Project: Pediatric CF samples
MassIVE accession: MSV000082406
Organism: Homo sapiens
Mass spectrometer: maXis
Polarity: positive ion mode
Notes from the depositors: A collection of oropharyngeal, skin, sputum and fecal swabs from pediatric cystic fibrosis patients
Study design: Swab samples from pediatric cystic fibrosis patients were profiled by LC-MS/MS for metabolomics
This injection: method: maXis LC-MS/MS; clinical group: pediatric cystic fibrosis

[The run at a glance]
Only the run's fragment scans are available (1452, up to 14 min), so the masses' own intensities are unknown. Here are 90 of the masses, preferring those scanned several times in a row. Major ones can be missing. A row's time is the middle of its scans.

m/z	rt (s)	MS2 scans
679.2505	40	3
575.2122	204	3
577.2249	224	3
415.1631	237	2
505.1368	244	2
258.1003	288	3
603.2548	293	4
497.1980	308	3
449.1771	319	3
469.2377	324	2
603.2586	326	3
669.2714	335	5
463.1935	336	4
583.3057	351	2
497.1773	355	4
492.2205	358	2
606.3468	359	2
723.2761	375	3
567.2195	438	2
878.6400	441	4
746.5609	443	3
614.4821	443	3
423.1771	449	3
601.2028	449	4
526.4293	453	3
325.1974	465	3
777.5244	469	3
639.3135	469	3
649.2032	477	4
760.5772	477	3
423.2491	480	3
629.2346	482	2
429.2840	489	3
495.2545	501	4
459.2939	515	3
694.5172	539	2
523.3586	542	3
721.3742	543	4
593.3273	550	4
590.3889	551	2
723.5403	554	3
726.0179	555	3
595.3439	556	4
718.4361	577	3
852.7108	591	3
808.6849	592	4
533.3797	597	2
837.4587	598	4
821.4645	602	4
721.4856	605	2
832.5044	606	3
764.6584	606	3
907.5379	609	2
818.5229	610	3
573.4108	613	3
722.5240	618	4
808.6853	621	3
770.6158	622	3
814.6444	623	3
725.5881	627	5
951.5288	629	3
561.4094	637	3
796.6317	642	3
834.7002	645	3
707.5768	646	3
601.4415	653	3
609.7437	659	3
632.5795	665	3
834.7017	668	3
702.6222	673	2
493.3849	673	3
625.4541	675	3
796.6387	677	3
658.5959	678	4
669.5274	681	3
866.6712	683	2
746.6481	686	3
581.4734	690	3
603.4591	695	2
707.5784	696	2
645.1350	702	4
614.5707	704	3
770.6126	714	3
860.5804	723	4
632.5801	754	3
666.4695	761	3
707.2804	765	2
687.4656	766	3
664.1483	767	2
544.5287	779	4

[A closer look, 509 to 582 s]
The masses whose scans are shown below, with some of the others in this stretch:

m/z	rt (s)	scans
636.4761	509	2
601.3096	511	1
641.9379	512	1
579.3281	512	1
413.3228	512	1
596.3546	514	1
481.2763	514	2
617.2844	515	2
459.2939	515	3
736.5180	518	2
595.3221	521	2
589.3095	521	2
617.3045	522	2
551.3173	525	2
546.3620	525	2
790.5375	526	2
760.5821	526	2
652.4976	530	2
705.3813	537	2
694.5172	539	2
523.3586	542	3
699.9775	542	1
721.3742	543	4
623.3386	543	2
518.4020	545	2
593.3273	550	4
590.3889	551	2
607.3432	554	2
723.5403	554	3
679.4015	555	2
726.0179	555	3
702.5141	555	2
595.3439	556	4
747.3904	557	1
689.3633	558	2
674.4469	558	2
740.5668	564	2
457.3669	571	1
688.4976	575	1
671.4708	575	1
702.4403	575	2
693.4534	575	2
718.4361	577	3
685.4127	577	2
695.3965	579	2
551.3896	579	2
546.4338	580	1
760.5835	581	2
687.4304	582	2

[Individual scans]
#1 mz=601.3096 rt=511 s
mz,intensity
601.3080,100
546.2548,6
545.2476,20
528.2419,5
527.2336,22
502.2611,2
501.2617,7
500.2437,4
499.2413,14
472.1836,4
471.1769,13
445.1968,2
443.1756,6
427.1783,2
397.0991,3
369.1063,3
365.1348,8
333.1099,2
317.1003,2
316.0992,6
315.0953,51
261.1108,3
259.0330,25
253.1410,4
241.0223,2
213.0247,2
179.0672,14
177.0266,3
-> C28H51NaO10P+; most likely C28H51O10P as [M+Na]+. No structure assigned.
Annotated peaks: m/z 179.0672 C8H12NaO3+; m/z 241.0223 C8H11NaO5P+; m/z 253.1410 C12H22NaO4+; m/z 259.0330 C8H13NaO6P+; m/z 261.1108 C15H17O4+; m/z 315.0953 C12H21NaO6P+; m/z 333.1099 C14H22O7P+; m/z 365.1348 C15H26O8P+; m/z 369.1063 C15H23NaO7P+; m/z 499.2413 C23H41NaO8P+ (loss of C5H10O2); m/z 501.2617 C25H42O8P+; m/z 528.2419 C24H42NaO9P+•; m/z 545.2476 C24H43NaO10P+ (loss of C4H8); m/z 601.3080 C28H51NaO10P+ (precursor)

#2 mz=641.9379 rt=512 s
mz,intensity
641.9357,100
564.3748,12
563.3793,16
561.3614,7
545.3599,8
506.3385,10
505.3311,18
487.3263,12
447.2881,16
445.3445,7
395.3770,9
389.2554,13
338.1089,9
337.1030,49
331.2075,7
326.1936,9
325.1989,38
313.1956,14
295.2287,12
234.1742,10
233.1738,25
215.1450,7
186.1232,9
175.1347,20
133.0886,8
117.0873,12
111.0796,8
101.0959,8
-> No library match. No confident formula. Low-mass fragments fit 101.0959 C6H13O+.

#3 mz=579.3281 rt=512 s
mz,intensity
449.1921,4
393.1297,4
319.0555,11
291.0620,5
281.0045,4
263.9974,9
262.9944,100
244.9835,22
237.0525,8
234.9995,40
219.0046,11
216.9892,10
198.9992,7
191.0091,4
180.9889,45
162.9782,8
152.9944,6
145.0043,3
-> Elutes with scan 1, and together they fit one molecule, C28H51O10P, as [M+Na]+ there and [M+H]+ here. That would make the ion C28H52O10P+.
Annotated peaks: m/z 152.9944 C3H6O5P+; m/z 162.9782 C4H4O5P+; m/z 180.9889 C4H6O6P+; m/z 198.9992 C4H8O7P+; m/z 216.9892 C7H6O6P+; m/z 219.0046 C7H8O6P+; m/z 234.9995 C7H8O7P+; m/z 237.0525 C8H14O6P+; m/z 244.9835 C8H6O7P+; m/z 262.9944 C8H8O8P+; m/z 281.0045 C8H10O9P+; m/z 291.0620 C11H16O7P+; m/z 393.1297 C16H26O9P+ (loss of C12H26O); m/z 449.1921 C20H34O9P+ (loss of C8H18O)

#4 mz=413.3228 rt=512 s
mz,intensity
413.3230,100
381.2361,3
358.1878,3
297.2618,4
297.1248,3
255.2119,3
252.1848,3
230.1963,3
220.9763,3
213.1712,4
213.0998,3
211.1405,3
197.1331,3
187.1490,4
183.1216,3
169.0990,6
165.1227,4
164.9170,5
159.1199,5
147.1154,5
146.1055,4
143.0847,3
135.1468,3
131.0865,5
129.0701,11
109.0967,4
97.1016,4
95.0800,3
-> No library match. No confident formula. Low-mass fragments fit 165.1227 C6H17N2O3+, 143.0847 C11H11+, 129.0701 C10H9+, 97.1016 C7H13+.

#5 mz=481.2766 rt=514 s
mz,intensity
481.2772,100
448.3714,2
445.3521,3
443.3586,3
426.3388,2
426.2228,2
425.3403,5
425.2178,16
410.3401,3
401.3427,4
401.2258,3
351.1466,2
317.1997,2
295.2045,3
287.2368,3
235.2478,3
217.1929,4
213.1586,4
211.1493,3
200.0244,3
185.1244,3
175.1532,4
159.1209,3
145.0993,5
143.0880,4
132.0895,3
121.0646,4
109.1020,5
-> Best ion formula, uncertain: C24H42NaO8+. This ion alone may not settle the call.

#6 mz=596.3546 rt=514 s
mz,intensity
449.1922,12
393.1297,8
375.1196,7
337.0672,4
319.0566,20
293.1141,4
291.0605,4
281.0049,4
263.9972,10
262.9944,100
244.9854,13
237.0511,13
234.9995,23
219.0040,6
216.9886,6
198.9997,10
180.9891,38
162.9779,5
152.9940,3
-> Appears at about the same time as scan 1, and the two masses fit one molecule, C28H51O10P, as [M+Na]+ there and [M+NH4]+ here. That would make the ion C28H55NO10P+.
Annotated peaks: m/z 162.9779 C4H4O5P+; m/z 180.9891 C4H6O6P+; m/z 198.9997 C4H8O7P+; m/z 216.9886 C7H6O6P+; m/z 219.0040 C7H8O6P+; m/z 234.9995 C7H8O7P+; m/z 237.0511 C8H14O6P+; m/z 262.9944 C8H8O8P+; m/z 281.0049 C8H10O9P+; m/z 293.1141 C12H22O6P+; m/z 319.0566 C12H16O8P+

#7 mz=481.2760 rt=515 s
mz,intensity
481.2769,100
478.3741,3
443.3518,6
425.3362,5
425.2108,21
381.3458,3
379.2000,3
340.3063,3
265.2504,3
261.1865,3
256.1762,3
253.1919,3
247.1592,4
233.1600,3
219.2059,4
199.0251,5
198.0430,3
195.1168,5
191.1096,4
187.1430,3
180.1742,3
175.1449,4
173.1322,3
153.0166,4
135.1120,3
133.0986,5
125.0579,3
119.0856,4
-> Best ion formula, uncertain: C24H42NaO8+. This ion alone may not settle the call.

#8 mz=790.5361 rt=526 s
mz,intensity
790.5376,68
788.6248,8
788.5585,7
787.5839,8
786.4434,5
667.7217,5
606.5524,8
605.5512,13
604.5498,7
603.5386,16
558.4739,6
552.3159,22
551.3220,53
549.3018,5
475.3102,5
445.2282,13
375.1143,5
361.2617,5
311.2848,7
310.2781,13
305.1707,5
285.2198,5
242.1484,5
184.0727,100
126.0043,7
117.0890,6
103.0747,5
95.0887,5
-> Best ion formula, uncertain: C45H77NO8P+. Likely class: Glycerophospholipids.
Annotated peaks: m/z 103.0747 C5H11O2+; m/z 184.0727 C5H15NO4P+; m/z 285.2198 C20H29O+; m/z 790.5376 C45H77NO8P+ (precursor)

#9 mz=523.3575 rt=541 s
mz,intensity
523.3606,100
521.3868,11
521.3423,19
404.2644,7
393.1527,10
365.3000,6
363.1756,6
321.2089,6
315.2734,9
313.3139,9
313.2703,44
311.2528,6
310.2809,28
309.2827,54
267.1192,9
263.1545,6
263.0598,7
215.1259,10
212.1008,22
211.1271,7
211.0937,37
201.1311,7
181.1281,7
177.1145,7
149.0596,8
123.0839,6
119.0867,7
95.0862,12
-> Best ion formula, uncertain: C28H52NaO7+. This scan alone may not settle the call.

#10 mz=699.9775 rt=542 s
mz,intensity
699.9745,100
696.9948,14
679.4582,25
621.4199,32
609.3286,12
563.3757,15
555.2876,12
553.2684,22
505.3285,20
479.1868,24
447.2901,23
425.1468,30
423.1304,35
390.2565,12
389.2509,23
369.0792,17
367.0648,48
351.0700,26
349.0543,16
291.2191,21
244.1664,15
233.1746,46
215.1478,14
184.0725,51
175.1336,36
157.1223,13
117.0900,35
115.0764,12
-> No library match. No confident formula. Low-mass fragments fit 157.1223 C9H17O2+.

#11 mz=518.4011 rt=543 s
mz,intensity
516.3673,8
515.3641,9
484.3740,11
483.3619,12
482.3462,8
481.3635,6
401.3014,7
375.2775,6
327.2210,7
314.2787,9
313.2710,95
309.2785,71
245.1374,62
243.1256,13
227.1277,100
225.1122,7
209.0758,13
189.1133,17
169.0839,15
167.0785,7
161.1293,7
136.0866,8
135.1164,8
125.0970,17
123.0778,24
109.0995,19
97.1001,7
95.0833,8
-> Best ion formula, uncertain: C28H56NO7+.
Annotated peaks: m/z 97.1001 C7H13+; m/z 135.1164 C10H15+; m/z 189.1133 C12H15NO+•; m/z 225.1122 C12H17O4+; m/z 227.1277 C12H19O4+; m/z 245.1374 C12H21O5+; m/z 309.2785 C20H37O2+

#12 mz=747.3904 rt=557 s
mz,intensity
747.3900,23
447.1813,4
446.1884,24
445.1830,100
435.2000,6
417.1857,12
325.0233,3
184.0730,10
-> Best ion formula, uncertain: C38H60NaO13+.
Annotated peaks: m/z 417.1857 C21H30NaO7+; m/z 447.1813 C18H32NaO11+; m/z 747.3900 C38H60NaO13+ (precursor)

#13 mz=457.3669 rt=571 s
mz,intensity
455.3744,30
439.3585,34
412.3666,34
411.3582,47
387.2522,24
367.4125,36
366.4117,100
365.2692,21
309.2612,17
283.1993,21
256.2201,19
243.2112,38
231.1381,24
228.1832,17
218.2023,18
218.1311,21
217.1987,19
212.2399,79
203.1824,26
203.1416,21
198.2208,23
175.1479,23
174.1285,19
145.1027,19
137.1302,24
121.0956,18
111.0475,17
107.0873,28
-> The ion is C30H49O3+. Some main peaks are unassigned, so the spectrum may be mixed.

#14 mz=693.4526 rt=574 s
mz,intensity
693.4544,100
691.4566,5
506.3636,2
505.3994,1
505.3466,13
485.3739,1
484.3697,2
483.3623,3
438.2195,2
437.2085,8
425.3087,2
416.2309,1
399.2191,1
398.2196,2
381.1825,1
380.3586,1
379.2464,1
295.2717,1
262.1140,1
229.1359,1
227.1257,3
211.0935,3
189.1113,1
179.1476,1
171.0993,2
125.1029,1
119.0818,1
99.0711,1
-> Best ion formula, uncertain: C37H66NaO10+.
Annotated peaks: m/z 171.0993 C7H16NaO3+; m/z 189.1113 C9H17O4+; m/z 211.0935 C9H16NaO4+; m/z 227.1257 C10H20NaO4+; m/z 425.3087 C21H45O8+; m/z 438.2195 C21H35NaO8+•; m/z 483.3623 C26H52NaO6+; m/z 505.3466 C28H50NaO6+ (loss of C9H16O4); m/z 693.4544 C37H66NaO10+ (precursor)

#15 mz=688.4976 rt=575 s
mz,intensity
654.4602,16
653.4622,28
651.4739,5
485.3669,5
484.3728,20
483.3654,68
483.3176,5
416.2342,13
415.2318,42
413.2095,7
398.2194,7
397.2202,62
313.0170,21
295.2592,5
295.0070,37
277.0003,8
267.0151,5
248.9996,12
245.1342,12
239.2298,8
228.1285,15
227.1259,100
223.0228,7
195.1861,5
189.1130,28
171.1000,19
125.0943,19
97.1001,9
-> The ion is C37H70NO10+.

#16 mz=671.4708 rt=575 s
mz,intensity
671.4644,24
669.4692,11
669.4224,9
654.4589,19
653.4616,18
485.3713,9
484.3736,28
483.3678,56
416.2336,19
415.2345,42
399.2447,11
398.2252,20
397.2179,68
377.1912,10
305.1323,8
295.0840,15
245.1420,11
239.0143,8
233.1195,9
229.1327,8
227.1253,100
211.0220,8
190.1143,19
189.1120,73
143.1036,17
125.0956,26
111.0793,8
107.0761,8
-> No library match. No confident formula. Neutral losses: H2O to 653.4616.

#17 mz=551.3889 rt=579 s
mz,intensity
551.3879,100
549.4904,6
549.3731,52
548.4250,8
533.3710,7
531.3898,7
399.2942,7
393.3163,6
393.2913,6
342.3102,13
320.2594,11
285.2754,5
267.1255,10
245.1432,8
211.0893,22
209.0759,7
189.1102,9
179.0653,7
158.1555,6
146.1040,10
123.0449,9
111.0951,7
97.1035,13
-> Best ion formula, uncertain: C30H56NaO7+. This scan alone may not settle the call.

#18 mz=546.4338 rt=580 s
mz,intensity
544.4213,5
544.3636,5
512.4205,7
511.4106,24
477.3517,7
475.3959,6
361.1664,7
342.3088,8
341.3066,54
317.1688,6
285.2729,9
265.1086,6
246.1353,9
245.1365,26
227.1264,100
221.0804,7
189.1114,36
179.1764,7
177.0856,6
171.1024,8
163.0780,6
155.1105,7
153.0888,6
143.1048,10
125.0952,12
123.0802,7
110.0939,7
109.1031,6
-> Best ion formula, uncertain: C30H60NO7+.
Annotated peaks: m/z 123.0802 C8H11O+; m/z 125.0952 C8H13O+; m/z 189.1114 C9H17O4+; m/z 221.0804 C12H13O4+; m/z 227.1264 C12H19O4+; m/z 245.1365 C12H21O5+; m/z 475.3959 C27H55O6+ (loss of C3H5NO)

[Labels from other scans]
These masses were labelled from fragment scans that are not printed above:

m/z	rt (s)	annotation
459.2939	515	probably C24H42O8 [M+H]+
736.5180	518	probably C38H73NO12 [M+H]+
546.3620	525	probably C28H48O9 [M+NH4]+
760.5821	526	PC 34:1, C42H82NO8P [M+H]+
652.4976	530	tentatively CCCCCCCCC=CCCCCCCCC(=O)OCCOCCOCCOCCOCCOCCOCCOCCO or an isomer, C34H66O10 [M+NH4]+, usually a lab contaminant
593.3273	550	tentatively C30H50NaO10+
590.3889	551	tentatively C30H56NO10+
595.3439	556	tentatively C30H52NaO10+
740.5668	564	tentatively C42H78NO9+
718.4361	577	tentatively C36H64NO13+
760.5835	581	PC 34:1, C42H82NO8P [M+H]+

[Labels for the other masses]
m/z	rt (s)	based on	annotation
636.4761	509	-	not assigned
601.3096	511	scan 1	probably C28H51O10P [M+Na]+
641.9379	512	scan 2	not assigned
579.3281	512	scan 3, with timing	probably [M+H]+ of the molecule that gives 601.3096 (C28H51O10P)
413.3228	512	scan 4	not assigned
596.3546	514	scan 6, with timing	probably [M+NH4]+ of the molecule that gives 601.3096 (C28H51O10P)
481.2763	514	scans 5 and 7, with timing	probably [M+Na]+ of the molecule that gives 459.2939 (C24H42O8)
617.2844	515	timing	probably [M+K]+ of the molecule that gives 601.3096 (C28H51O10P)
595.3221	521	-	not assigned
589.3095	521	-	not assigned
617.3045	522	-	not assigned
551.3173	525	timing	probably [M+Na]+ of the molecule that gives 546.3620 (C28H48O9)
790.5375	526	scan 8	tentatively C45H77NO8P+
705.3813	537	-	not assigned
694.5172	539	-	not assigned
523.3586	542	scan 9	tentatively C28H52NaO7+
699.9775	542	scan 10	not assigned
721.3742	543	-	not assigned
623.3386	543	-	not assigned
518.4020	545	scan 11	tentatively C28H56NO7+
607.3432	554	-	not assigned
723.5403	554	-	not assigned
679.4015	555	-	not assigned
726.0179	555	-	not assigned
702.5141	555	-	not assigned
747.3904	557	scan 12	tentatively C38H60NaO13+
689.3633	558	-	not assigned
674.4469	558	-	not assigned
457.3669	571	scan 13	probably C30H49O3+ (the spectrum may be mixed)
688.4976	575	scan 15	probably C37H70NO10+
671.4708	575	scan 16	not assigned
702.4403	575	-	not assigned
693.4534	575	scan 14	tentatively C37H66NaO10+
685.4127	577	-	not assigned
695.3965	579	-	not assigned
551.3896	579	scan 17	tentatively C30H56NaO7+
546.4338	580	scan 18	tentatively C30H60NO7+
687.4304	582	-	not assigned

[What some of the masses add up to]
- At 511 s, 4 masses probably come from one molecule, C28H51O10P: 601.3096 [M+Na]+, 579.3281 [M+H]+, 596.3546 [M+NH4]+ and 617.2844 [M+K]+.
- At 515 s, 2 masses probably come from one molecule, C24H42O8: 459.2939 [M+H]+ and 481.2763 [M+Na]+.
- At 525 s, 2 masses probably come from one molecule, C28H48O9: 546.3620 [M+NH4]+ and 551.3173 [M+Na]+.